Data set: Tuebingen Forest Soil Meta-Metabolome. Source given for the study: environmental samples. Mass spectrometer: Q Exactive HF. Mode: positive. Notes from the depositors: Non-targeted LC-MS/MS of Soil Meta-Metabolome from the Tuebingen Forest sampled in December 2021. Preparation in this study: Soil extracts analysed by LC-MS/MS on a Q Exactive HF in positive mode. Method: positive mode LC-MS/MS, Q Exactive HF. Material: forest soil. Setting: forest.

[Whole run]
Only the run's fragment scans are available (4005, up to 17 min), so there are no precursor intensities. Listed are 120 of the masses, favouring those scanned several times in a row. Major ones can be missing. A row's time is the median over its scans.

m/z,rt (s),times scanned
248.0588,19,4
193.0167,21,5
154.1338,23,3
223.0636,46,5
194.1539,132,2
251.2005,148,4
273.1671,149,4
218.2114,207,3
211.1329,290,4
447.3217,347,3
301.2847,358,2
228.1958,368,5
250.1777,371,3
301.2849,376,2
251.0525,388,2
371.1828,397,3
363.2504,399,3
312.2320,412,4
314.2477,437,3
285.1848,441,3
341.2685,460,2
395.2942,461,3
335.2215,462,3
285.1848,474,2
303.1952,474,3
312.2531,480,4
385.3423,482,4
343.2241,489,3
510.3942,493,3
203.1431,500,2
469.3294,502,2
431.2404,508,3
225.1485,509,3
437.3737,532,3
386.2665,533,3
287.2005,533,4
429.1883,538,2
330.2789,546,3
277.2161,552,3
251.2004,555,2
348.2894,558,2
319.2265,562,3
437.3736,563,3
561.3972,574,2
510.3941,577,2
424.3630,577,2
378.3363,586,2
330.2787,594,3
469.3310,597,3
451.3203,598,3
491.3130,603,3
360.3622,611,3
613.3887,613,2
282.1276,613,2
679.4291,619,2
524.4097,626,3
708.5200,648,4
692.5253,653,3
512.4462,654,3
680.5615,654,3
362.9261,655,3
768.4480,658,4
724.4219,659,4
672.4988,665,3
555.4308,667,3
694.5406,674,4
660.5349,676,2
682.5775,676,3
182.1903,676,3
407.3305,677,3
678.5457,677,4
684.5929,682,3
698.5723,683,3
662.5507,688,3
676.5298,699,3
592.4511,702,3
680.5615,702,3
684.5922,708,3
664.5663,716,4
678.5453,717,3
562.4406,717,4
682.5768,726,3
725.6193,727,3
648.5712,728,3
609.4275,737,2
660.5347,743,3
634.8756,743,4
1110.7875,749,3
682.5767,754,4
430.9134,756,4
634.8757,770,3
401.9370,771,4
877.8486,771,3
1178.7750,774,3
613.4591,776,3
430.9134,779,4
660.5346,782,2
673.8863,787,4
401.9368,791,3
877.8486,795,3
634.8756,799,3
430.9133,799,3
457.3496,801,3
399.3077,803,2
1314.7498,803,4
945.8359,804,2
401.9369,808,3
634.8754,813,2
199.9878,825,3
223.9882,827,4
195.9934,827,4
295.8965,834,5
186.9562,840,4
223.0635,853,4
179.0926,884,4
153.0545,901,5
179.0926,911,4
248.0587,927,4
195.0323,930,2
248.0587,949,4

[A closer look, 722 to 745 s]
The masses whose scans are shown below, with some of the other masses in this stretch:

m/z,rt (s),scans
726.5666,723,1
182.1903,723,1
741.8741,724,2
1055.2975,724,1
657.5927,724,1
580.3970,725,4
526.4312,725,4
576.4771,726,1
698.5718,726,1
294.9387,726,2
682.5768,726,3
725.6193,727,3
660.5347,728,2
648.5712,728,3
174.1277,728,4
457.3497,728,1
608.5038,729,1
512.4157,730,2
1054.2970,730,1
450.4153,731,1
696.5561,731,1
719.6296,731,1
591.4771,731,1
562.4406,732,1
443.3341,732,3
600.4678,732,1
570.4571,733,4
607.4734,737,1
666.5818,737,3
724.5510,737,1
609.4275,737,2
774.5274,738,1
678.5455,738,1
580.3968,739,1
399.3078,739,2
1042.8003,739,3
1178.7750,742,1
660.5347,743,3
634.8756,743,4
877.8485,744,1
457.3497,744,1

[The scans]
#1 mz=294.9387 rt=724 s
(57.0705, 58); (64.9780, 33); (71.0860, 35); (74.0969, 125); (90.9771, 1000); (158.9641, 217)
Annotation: Reads as salt cluster ion. Estimated probability 0.80.

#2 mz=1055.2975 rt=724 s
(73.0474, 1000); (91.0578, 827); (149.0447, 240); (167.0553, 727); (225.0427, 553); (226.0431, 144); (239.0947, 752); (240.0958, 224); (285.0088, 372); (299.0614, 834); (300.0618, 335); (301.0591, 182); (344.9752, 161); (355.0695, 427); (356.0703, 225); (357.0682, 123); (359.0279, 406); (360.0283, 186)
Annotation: Reads as siloxane background ion. Estimated probability 0.95.

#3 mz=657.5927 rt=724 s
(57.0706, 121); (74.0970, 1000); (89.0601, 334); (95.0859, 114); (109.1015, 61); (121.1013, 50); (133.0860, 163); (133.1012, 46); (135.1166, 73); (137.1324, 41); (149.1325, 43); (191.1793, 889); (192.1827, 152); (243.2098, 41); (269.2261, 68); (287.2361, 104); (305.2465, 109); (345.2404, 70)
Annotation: Low-mass fragments fit 109.1015 C8H13+, 95.0859 C7H11+, 89.0601 C4H9O2+, 74.0970 C4H12N+. Possible markers: 89.0601 (polyethylene glycol unit).

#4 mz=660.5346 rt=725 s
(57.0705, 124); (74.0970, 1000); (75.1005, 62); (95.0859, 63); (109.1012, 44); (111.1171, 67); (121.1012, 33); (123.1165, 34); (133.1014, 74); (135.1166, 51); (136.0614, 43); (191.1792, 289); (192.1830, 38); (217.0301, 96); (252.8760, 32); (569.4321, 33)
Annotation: Low-mass fragments fit 111.1171 C8H15+, 95.0859 C7H11+.

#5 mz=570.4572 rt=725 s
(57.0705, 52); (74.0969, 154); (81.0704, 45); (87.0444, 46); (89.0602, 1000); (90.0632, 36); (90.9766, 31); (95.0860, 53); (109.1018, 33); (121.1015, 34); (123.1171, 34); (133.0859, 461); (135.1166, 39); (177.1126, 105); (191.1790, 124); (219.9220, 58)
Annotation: Best ion formula, uncertain: C29H64NO9+. Estimated probability 0.83. Likely class: Organooxygen compounds.
Structure candidates for C29H60O9 [M+NH4]+, most likely first: CCCCCCCCCCCCCOCCOCCOCCOCCOCCOCCOCCOCCO: 19% | other: 81%
Peak formulas, by exact mass: 57.0705: C4H9+ | 81.0704: C6H9+ | 87.0444: C4H7O2+ | 89.0602: C4H9O2+ | 95.0860: C7H11+ | 177.1126: C8H17O4+ | 191.1790: C14H23+

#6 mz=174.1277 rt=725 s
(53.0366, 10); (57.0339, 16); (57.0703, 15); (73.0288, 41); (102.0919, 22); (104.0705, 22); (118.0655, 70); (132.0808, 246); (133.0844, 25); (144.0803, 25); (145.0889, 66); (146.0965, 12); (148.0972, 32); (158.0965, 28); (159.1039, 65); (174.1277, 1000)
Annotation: [M+H]+ of C12H15N, probably 2,2,4-Trimethyl-1,2-dihydroquinoline, CC1=CC(C)(C)Nc2ccccc21. Estimated probability 0.84. Likely class: Quinolines and derivatives.
Structure candidates for C12H15N [M+H]+, most likely first: 2,2,4-Trimethyl-1,2-dihydroquinoline, CC1=CC(C)(C)Nc2ccccc21: 84% | other: 16%
Peak formulas, by exact mass: 57.0703: C4H9+ | 118.0655: C8H8N+ (C4H8 lost) | 132.0808: C9H10N+ (C3H6 lost) | 144.0803: C10H10N+ (C2H6 lost) | 145.0889: C10H11N+• | 146.0965: C10H12N+ (C2H4 lost) | 158.0965: C11H12N+ (CH4 lost) | 159.1039: C11H13N+• | 174.1277: C12H16N+ (precursor)

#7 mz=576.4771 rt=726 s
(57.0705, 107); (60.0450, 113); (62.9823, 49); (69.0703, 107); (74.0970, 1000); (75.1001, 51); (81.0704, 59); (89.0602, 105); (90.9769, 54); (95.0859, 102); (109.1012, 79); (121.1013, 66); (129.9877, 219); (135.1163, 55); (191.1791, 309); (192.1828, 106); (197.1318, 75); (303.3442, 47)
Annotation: Low-mass fragments fit 109.1012 C8H13+, 95.0859 C7H11+, 89.0602 C4H9O2+, 81.0704 C6H9+, 69.0703 C5H9+.

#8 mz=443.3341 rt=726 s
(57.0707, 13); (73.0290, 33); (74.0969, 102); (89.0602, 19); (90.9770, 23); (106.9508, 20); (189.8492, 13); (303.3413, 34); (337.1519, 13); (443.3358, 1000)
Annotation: The ion is C23H48NaO6+. This ion alone may not settle the call.

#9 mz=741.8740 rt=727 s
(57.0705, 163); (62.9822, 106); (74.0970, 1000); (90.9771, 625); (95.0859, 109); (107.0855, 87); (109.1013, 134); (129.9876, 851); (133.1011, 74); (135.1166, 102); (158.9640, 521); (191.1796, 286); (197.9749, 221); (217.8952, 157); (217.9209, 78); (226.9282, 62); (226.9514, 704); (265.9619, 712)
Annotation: Low-mass fragments fit 109.1013 C8H13+, 107.0855 C8H11+, 95.0859 C7H11+, 74.0970 C4H12N+.

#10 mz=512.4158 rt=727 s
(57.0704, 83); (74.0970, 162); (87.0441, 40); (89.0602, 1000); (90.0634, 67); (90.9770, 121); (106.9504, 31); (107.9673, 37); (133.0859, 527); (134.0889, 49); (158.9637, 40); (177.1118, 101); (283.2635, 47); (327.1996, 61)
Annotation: Tentatively Dodecylheptaglycol, CCCCCCCCCCCCOCCOCCOCCOCCOCCOCCOCCO or a related isomer (C26H54O8, [M+NH4]+). Estimated probability 0.59. Likely class: Organooxygen compounds.
Peak formulas, by exact mass: 57.0704: C4H9+ | 87.0441: C4H7O2+ | 89.0602: C4H9O2+ | 177.1118: C8H17O4+

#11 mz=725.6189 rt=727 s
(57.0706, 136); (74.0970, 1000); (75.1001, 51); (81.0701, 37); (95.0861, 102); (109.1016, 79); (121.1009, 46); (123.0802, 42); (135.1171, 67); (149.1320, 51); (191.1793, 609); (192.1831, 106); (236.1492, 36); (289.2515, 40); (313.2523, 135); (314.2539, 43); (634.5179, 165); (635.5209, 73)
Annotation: Low-mass fragments fit 109.1016 C8H13+, 95.0861 C7H11+.

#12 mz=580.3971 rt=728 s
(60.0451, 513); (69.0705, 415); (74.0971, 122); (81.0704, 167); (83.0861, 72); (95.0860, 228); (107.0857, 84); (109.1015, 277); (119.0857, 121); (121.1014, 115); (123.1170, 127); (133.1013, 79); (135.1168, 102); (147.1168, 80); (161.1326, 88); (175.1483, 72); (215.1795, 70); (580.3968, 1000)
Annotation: Low-mass fragments fit 161.1326 C12H17+, 147.1168 C11H15+, 123.1170 C9H15+, 119.0857 C9H11+, 109.1015 C8H13+, 107.0857 C8H11+, 95.0860 C7H11+, 81.0704 C6H9+.

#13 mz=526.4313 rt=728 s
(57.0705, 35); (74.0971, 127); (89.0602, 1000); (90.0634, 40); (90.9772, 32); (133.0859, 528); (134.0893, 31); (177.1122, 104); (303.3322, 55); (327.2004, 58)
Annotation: Best ion formula, uncertain: C27H60NO8+. Estimated probability 0.62. Likely class: Organooxygen compounds.
Structure candidates for C27H56O8 [M+NH4]+, most likely first: CCCCCCCCCCCCCOCCOCCOCCOCCOCCOCCOCCO: 24% | CC(C)CCCCCCCCCCOCCOCCOCCOCCOCCOCCOCCO: 3% | CCCCCCCCCCCC(C)OCCOCCOCCOCCOCCOCCOCCO (in silico): 3% | other: 70%

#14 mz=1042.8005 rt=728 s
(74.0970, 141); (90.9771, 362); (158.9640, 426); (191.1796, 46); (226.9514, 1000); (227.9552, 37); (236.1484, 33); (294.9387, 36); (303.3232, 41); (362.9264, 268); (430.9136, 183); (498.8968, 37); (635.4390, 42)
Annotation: Reads as salt cluster ion. Estimated probability 0.90.

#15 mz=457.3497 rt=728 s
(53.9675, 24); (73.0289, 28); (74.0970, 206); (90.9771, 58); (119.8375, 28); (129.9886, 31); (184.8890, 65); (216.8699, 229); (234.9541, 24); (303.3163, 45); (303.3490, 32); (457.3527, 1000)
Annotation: Best ion formula, uncertain: C24H50NaO6+. This ion alone may not settle the call.

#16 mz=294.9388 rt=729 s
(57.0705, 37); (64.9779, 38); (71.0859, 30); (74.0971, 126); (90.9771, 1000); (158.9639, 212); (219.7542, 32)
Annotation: Reads as salt cluster ion. Estimated probability 0.80.

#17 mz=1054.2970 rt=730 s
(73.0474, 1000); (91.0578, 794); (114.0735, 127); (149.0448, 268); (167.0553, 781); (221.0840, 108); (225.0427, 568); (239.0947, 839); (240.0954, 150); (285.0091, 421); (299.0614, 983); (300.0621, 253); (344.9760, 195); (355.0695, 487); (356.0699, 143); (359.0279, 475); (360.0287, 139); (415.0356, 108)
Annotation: Reads as siloxane background ion. Estimated probability 0.95.

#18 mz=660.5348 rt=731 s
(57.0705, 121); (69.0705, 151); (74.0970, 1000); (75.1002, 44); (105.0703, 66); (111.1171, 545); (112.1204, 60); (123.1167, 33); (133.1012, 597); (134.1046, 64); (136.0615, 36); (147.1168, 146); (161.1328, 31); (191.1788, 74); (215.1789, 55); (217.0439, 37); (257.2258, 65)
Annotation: Low-mass fragments fit 147.1168 C11H15+, 111.1171 C8H15+, 105.0703 C8H9+.

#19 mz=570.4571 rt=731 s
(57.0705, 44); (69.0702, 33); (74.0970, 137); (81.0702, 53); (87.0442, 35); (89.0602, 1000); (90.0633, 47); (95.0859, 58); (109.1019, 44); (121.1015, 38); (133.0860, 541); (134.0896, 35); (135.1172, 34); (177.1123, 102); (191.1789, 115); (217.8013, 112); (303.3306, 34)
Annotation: Best ion formula, uncertain: C29H64NO9+. Estimated probability 0.83.
Structure candidates for C29H60O9 [M+NH4]+, most likely first: CCCCCCCCCCCCCOCCOCCOCCOCCOCCOCCOCCOCCO: 19% | other: 81%
Peak formulas, by exact mass: 57.0705: C4H9+ | 81.0702: C6H9+ | 89.0602: C4H9O2+ | 95.0859: C7H11+ | 109.1019: C8H13+ | 177.1123: C8H17O4+ | 191.1789: C14H23+

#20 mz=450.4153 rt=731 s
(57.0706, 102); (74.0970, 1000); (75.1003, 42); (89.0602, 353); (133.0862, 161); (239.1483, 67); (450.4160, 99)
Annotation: Best ion formula, uncertain: C25H56NO5+. Estimated probability 0.66.
Peak formulas, by exact mass: 57.0706: C4H9+ | 450.4160: C25H56NO5+ (precursor)

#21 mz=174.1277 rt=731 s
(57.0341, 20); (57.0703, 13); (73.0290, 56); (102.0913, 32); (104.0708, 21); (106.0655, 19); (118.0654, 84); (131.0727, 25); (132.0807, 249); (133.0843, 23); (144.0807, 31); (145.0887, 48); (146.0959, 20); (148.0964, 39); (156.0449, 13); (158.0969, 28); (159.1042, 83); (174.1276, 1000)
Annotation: [M+H]+ of C12H15N, probably 2,2,4-Trimethyl-1,2-dihydroquinoline, CC1=CC(C)(C)Nc2ccccc21. Estimated probability 0.74.
Structure candidates for C12H15N [M+H]+, most likely first: 2,2,4-Trimethyl-1,2-dihydroquinoline, CC1=CC(C)(C)Nc2ccccc21: 74% | other: 26%
Peak formulas, by exact mass: 57.0703: C4H9+ | 106.0655: C7H8N+ (C5H8 lost) | 118.0654: C8H8N+ (C4H8 lost) | 131.0727: C9H9N+• | 132.0807: C9H10N+ (C3H6 lost) | 144.0807: C10H10N+ (C2H6 lost) | 145.0887: C10H11N+• | 146.0959: C10H12N+ (C2H4 lost) | 158.0969: C11H12N+ (CH4 lost) | 159.1042: C11H13N+• | 174.1276: C12H16N+ (precursor)

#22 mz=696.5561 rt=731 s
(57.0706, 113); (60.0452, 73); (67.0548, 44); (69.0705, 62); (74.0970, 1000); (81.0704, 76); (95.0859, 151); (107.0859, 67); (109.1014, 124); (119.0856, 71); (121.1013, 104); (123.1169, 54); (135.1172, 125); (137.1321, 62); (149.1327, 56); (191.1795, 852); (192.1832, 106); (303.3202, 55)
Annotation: Low-mass fragments fit 149.1327 C11H17+, 123.1169 C9H15+, 119.0856 C9H11+, 109.1014 C8H13+, 107.0859 C8H11+, 95.0859 C7H11+, 81.0704 C6H9+.

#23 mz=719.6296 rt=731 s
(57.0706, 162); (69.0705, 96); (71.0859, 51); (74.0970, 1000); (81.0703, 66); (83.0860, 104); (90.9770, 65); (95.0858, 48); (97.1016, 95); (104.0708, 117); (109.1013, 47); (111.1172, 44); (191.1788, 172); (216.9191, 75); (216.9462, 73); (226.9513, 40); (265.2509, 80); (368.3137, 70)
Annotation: Low-mass fragments fit 104.0708 C4H10NO2+, 97.1016 C7H13+, 83.0860 C6H11+, 81.0703 C6H9+, 74.0970 C4H12N+, 71.0859 C5H11+. Ranked ion formulas (unconfirmed): C44H83N2O5+, score 0.39.

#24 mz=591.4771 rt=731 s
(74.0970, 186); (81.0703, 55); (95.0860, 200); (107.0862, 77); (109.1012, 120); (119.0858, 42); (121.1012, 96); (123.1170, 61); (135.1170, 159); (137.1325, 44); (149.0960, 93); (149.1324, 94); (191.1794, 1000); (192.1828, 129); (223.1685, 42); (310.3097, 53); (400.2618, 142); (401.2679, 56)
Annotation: Likely formula C40H62O3 ([M+H]+, ion C40H63O3+). Estimated probability 0.74.
Structure candidates for C40H62O3 [M+H]+, most likely first: C=C1CCC2C(C)(C)CCCC2(C)C1CC=C(C=O)CC1OC(CC2C(=C)CCC3C(C)(C)CCCC23C)C2COCC12 (in silico): 8% | C=C1CCC2C(C)(C)CCCC2(C)C1CCC1=CCC(C(=O)CCC2C(=C)CCC3C(C)(C(=O)OC)CCCC23C)CC1: 5% | other: 87%
Peak formulas, by exact mass: 81.0703: C6H9+ | 95.0860: C7H11+ | 107.0862: C8H11+ | 109.1012: C8H13+ | 119.0858: C9H11+ | 123.1170: C9H15+ | 137.1325: C10H17+ | 149.0960: C10H13O+ | 149.1324: C11H17+ | 191.1794: C14H23+ | 223.1685: C14H23O2+

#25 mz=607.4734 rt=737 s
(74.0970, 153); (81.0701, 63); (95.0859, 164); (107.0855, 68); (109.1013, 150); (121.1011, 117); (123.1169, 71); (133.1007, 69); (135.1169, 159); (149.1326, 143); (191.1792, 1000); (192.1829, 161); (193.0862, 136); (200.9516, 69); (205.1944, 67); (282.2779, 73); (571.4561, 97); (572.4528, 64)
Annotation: Low-mass fragments fit 149.1326 C11H17+, 123.1169 C9H15+, 109.1013 C8H13+, 107.0855 C8H11+, 95.0859 C7H11+, 81.0701 C6H9+.

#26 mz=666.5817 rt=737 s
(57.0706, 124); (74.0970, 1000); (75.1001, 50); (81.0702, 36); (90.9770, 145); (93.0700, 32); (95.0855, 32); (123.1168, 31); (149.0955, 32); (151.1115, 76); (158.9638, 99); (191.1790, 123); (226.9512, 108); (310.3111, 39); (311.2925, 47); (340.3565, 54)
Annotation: Low-mass fragments fit 151.1115 C10H15O+, 74.0970 C4H12N+.

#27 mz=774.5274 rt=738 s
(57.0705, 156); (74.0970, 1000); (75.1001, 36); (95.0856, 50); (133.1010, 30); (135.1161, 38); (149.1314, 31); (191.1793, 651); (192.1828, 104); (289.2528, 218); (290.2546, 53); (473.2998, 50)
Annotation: Best ion formula, uncertain: C41H77NO10P+. Estimated probability 0.58.
Peak formulas, by exact mass: 57.0705: C4H9+ | 95.0856: C7H11+ | 191.1793: C14H23+ | 289.2528: C20H33O+

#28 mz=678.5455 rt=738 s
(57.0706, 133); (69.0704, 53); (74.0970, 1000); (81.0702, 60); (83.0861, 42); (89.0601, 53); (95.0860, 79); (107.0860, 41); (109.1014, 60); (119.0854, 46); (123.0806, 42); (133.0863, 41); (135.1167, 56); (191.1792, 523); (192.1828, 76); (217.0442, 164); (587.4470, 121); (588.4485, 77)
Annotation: Low-mass fragments fit 109.1014 C8H13+, 95.0860 C7H11+, 89.0601 C4H9O2+, 81.0702 C6H9+.

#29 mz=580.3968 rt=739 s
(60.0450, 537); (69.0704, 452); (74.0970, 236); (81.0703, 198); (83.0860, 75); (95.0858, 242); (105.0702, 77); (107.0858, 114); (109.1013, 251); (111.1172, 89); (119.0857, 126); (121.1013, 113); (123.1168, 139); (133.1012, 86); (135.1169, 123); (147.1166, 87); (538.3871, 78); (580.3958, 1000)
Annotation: Mass differences fit C2H2O to 538.3871. Low-mass fragments fit 147.1166 C11H15+, 123.1168 C9H15+, 119.0857 C9H11+, 111.1172 C8H15+, 109.1013 C8H13+, 107.0858 C8H11+, 105.0702 C8H9+, 95.0858 C7H11+, 83.0860 C6H11+, 81.0703 C6H9+.

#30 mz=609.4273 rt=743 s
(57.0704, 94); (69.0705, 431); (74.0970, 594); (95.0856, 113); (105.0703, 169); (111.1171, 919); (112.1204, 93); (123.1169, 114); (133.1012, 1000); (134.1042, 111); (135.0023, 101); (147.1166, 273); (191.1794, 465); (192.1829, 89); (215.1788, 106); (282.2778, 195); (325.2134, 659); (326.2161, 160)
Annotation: Low-mass fragments fit 147.1166 C11H15+, 123.1169 C9H15+, 111.1171 C8H15+, 105.0703 C8H9+, 95.0856 C7H11+, 57.0704 C4H9+.

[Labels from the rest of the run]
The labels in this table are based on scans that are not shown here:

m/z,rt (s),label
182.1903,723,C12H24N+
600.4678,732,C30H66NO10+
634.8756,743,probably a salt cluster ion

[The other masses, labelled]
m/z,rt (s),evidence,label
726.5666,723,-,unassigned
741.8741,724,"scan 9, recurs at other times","unassigned (perhaps background, or a peak's tail)"
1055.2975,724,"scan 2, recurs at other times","probably a siloxane background ion (perhaps background, or a peak's tail)"
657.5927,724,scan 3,unassigned
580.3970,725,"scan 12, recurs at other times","unassigned (perhaps background, or a peak's tail)"
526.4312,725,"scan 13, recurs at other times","tentatively C27H60NO8+ (perhaps background, or a peak's tail)"
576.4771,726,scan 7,unassigned
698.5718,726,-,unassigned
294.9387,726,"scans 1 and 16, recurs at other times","probably a salt cluster ion (perhaps background, or a peak's tail)"
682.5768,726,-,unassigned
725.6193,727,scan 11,unassigned
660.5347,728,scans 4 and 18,unassigned
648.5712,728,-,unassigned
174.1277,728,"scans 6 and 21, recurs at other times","likely 2,2,4-Trimethyl-1,2-dihydroquinoline, C12H15N [M+H]+, usually a lab contaminant (perhaps background, or a peak's tail)"
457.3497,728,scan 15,tentatively C24H50NaO6+
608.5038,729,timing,probably [M+NH4]+ of the molecule that gives 591.4771 (C40H62O3)
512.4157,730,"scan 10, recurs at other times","tentatively Dodecylheptaglycol or an isomer, C26H54O8 [M+NH4]+, usually a lab contaminant (perhaps background, or a peak's tail)"
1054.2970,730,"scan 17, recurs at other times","probably a siloxane background ion (perhaps background, or a peak's tail)"
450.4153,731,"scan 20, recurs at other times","tentatively C25H56NO5+ (perhaps background, or a peak's tail)"
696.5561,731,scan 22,unassigned
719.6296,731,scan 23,unassigned
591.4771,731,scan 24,probably C40H62O3 [M+H]+
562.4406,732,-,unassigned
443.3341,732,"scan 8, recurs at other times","probably C23H48NaO6+ (perhaps background, or a peak's tail)"
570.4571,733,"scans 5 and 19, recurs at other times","tentatively C29H64NO9+ (perhaps background, or a peak's tail)"
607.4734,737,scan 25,unassigned
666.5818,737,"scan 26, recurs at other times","unassigned (perhaps background, or a peak's tail)"
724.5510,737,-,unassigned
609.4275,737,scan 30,unassigned
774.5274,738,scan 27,tentatively C41H77NO10P+
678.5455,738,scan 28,unassigned
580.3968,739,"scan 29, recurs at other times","unassigned (perhaps background, or a peak's tail)"
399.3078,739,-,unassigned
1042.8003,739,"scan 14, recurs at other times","probably a salt cluster ion (perhaps background, or a peak's tail)"
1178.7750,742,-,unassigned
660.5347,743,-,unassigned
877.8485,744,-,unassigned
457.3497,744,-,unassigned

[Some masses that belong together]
- At 731 s, 2 masses probably come from one molecule, C40H62O3: 591.4771 [M+H]+ and 608.5038 [M+NH4]+.